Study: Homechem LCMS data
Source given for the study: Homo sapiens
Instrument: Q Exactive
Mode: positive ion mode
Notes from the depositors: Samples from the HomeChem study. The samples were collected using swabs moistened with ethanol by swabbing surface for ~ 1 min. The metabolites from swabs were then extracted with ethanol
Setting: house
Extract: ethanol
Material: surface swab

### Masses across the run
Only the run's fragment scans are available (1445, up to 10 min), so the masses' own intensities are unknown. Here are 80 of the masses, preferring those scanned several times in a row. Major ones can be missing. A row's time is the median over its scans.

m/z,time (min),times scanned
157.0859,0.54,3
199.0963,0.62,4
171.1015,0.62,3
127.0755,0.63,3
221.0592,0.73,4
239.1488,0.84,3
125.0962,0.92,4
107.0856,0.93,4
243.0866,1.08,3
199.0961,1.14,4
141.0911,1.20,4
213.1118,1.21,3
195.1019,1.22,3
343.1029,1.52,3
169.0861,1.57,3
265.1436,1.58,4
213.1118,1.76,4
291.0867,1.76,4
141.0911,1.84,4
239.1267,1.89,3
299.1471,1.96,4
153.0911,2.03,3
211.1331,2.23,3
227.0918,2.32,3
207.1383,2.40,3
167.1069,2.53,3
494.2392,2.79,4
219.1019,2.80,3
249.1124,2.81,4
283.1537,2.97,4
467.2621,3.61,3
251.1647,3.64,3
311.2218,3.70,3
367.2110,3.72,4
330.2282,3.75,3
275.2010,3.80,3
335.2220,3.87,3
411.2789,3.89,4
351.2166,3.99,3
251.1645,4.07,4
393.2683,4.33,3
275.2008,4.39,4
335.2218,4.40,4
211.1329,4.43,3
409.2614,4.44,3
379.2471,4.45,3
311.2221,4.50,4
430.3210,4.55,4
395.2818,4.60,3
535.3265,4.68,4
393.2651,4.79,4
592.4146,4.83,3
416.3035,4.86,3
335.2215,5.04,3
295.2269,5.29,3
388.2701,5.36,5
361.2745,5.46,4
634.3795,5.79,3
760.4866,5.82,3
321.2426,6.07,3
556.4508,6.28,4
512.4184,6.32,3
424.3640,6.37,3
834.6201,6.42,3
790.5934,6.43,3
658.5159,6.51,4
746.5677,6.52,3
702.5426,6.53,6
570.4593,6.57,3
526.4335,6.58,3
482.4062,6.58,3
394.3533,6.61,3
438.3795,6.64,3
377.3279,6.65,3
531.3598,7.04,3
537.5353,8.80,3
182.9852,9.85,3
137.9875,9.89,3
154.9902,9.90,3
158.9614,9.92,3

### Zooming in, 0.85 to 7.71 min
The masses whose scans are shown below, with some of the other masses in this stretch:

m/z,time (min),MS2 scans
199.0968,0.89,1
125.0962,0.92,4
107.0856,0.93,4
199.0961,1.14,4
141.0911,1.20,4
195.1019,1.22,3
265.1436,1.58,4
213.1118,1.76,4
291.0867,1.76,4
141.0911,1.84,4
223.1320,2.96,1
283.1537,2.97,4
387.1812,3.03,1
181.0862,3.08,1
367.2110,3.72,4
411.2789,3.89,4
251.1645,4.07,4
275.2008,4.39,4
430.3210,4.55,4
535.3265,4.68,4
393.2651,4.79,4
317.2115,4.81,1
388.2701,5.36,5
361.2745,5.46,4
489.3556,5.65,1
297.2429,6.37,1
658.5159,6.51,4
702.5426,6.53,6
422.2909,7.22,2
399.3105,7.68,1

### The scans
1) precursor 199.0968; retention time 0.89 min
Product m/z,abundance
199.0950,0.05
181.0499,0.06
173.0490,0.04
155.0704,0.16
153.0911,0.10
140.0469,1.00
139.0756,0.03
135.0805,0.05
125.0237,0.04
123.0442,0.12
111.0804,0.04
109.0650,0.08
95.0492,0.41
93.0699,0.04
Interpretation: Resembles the [M+H]+ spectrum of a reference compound (COc1cc(O)c(C(C)=O)cc1OC, m/z 197.0808); the precursor differs by +H2. Formula C10H14O4, [M+H]+. The link is tentative.
Peaks:
  m/z 199.0950 C10H15O4+ (precursor)
  m/z 155.0704 C8H11O3+ loss of C2H4O
  m/z 153.0911 C9H13O2+ loss of CH2O2
  m/z 140.0469 C7H8O3+•
  m/z 125.0237 C6H5O3+ loss of C4H10O
  m/z 123.0442 C7H7O2+ loss of C3H8O2
  m/z 95.0492 C6H7O+

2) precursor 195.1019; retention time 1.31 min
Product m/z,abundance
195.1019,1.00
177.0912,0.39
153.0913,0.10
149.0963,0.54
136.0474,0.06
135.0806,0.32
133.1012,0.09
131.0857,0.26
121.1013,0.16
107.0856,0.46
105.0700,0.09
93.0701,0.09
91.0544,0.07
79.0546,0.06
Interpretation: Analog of 2-Methyl-3-methoxy-4-phenylbutyric acid (COC(Cc1ccccc1)C(C)C(=O)O); mass difference -14.0157, -CH2. So [M+H]+ of C11H14O3. The formula is firmer than the structure.
Peaks:
  m/z 195.1019 C11H15O3+ (precursor)
  m/z 177.0912 C11H13O2+ loss of H2O
  m/z 153.0913 C9H13O2+ loss of C2H2O
  m/z 149.0963 C10H13O+ loss of CH2O2
  m/z 131.0857 C10H11+ loss of CH2O2 + H2O
  m/z 107.0856 C8H11+ loss of C3H4O3
  m/z 105.0700 C8H9+ loss of C3H6O3
  m/z 93.0701 C7H9+
  m/z 91.0544 C7H7+
  m/z 79.0546 C6H7+

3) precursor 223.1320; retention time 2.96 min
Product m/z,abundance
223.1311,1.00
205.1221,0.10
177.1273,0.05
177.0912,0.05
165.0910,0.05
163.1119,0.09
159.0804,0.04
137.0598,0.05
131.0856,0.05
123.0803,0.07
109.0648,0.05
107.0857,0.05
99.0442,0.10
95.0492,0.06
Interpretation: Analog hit: Dihydroartemisinin | CC1CCC2C(C)C(O)OC3OC4(C)CCC1C32OO4 | [M+H-2H2O]+ | delta -26.0157 | -C2H2. Ion formula C13H19O3+. The scaffold is a hypothesis.
Peaks:
  m/z 223.1311 C13H19O3+ (precursor)
  m/z 205.1221 C13H17O2+ loss of H2O
  m/z 177.1273 C12H17O+ loss of CH2O2
  m/z 165.0910 C10H13O2+ loss of C3H6O
  m/z 163.1119 C11H15O+ loss of C2H4O2
  m/z 137.0598 C8H9O2+ loss of C5H10O
  m/z 131.0856 C10H11+ loss of C3H8O3
  m/z 109.0648 C7H9O+
  m/z 107.0857 C8H11+
  m/z 99.0442 C5H7O2+
  m/z 95.0492 C6H7O+

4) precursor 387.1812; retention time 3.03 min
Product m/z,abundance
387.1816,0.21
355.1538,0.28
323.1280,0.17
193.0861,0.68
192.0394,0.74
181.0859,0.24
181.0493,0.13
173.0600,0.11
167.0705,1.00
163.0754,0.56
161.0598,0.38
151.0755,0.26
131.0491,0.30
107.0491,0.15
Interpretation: The ion is C22H27O6+. (p = 0.95).
Peaks:
  m/z 387.1816 C22H27O6+ (precursor)
  m/z 355.1538 C21H23O5+ loss of CH4O
  m/z 323.1280 C20H19O4+
  m/z 193.0861 C11H13O3+
  m/z 181.0859 C10H13O3+
  m/z 181.0493 C9H9O4+
  m/z 173.0600 C11H9O2+
  m/z 167.0705 C9H11O3+
  m/z 163.0754 C10H11O2+
  m/z 161.0598 C10H9O2+
  m/z 151.0755 C9H11O2+
  m/z 131.0491 C9H7O+
  m/z 107.0491 C7H7O+
Ranked candidates for C22H28O7 [M+H-H2O]+:
  COCC=Cc1ccc(OC(CO)Cc2cc(OC)c(O)c(OC)c2)c(OC)c1 (in silico), p=12%
  COCC=Cc1ccc(OC(COC)C(O)c2ccc(O)c(OC)c2)c(OC)c1, p=8%
  something else, p=80%

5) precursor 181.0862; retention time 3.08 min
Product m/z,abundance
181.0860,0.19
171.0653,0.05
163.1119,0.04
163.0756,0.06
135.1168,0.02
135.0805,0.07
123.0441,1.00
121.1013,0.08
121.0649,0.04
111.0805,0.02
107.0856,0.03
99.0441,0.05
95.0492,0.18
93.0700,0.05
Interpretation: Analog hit: Vanillin | COc1cc(C=O)ccc1O | [M+H]+ | delta +28.0313 | +C2H4. So [M+H]+ of C10H12O3. Treat the relationship as a lead only.
Peaks:
  m/z 181.0860 C10H13O3+ (precursor)
  m/z 163.0756 C10H11O2+ loss of H2O
  m/z 123.0441 C7H7O2+ loss of C3H6O
  m/z 111.0805 C7H11O+ loss of C3H2O2
  m/z 107.0856 C8H11+ loss of C2H2O3
  m/z 99.0441 C5H7O2+ loss of C5H6O
  m/z 95.0492 C6H7O+ loss of C4H6O2
  m/z 93.0700 C7H9+ loss of C3H4O3

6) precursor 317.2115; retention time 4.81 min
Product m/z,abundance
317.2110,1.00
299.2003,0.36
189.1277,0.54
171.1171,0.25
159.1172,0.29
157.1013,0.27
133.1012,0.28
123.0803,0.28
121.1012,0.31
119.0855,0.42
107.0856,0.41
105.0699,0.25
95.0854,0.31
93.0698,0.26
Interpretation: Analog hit: Normethandrone | CC1(O)CCC2C3CCC4=CC(=O)CCC4C3CCC21C | [M+H]+ | delta +27.9949 | +CO. So [M+H]+ of C20H28O3. Treat the relationship as a lead only.
Peaks:
  m/z 317.2110 C20H29O3+ (precursor)
  m/z 299.2003 C20H27O2+ loss of H2O
  m/z 189.1277 C13H17O+
  m/z 171.1171 C13H15+
  m/z 159.1172 C12H15+
  m/z 157.1013 C12H13+
  m/z 119.0855 C9H11+
  m/z 107.0856 C8H11+
  m/z 105.0699 C8H9+
  m/z 95.0854 C7H11+
  m/z 93.0698 C7H9+

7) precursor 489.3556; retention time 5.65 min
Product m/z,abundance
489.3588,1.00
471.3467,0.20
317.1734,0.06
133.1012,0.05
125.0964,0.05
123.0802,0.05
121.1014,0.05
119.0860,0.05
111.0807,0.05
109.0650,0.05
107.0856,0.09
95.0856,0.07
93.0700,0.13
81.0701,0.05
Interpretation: The ion is best explained as C30H49O5+.
Peaks:
  m/z 489.3588 C30H49O5+ (precursor)
  m/z 471.3467 C30H47O4+ loss of H2O
  m/z 119.0860 C9H11+
  m/z 111.0807 C7H11O+
  m/z 109.0650 C7H9O+
  m/z 107.0856 C8H11+
  m/z 95.0856 C7H11+
  m/z 93.0700 C7H9+
  m/z 81.0701 C6H9+

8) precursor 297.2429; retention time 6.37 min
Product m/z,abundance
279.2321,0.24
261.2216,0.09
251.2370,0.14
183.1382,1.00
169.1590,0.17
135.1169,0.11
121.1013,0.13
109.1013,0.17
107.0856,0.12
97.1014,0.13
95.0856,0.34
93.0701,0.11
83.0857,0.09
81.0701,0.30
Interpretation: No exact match. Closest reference: FA 18:2 ([M+H-H2O]+ 263.2369), shifted by +34.0055 (+H2O2). That gives C18H33O3+. Treat the relationship as a lead only.
Peaks:
  m/z 279.2321 C18H31O2+ loss of H2O
  m/z 183.1382 C11H19O2+
  m/z 135.1169 C10H15+
  m/z 109.1013 C8H13+
  m/z 107.0856 C8H11+
  m/z 97.1014 C7H13+
  m/z 95.0856 C7H11+
  m/z 93.0701 C7H9+
  m/z 83.0857 C6H11+
  m/z 81.0701 C6H9+

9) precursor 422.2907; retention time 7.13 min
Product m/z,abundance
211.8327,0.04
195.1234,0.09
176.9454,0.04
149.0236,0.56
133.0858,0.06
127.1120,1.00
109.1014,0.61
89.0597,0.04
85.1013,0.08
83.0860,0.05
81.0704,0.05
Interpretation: Ion formula probably C24H40NO5+. (p = 0.86).
Peaks:
  m/z 195.1234 C8H19O5+
  m/z 149.0236 C8H5O3+
  m/z 127.1120 C8H15O+
  m/z 109.1014 C8H13+
  m/z 85.1013 C6H13+
  m/z 83.0860 C6H11+
  m/z 81.0704 C6H9+

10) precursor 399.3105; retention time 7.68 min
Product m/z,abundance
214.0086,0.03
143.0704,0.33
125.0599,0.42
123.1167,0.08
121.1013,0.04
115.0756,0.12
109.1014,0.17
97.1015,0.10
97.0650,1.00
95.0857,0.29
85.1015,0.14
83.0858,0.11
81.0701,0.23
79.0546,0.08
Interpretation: Ion formula probably C23H43O5+. (p = 0.65).
Peaks:
  m/z 143.0704 C7H11O3+
  m/z 125.0599 C7H9O2+
  m/z 123.1167 C9H15+
  m/z 115.0756 C6H11O2+
  m/z 109.1014 C8H13+
  m/z 97.1015 C7H13+
  m/z 97.0650 C6H9O+
  m/z 95.0857 C7H11+
  m/z 85.1015 C6H13+
  m/z 83.0858 C6H11+
  m/z 81.0701 C6H9+
  m/z 79.0546 C6H7+

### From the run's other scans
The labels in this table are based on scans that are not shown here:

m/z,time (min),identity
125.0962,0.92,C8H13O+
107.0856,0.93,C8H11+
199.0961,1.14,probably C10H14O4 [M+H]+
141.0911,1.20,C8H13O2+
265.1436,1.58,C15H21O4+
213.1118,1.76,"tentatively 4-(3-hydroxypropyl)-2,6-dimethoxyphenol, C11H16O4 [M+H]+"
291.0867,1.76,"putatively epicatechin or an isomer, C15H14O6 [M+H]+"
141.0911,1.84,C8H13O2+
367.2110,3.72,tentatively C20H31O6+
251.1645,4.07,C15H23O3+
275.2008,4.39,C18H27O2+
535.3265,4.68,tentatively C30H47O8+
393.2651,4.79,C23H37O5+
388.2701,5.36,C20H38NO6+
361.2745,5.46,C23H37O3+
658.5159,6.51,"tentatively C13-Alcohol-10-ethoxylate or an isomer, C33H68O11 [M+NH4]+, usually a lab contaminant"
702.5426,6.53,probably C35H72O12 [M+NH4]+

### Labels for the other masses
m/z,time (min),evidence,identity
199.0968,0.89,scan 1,probably C10H14O4 [M+H]+
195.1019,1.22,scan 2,probably C11H14O3 [M+H]+
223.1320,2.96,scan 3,C13H19O3+
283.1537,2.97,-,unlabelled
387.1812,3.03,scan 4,C22H27O6+
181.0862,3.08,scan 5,probably C10H12O3 [M+H]+
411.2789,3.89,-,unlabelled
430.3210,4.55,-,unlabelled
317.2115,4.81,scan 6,probably C20H28O3 [M+H]+
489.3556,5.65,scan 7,C30H49O5+
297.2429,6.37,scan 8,C18H33O3+
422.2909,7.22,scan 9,tentatively C24H40NO5+
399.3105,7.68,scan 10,tentatively C23H43O5+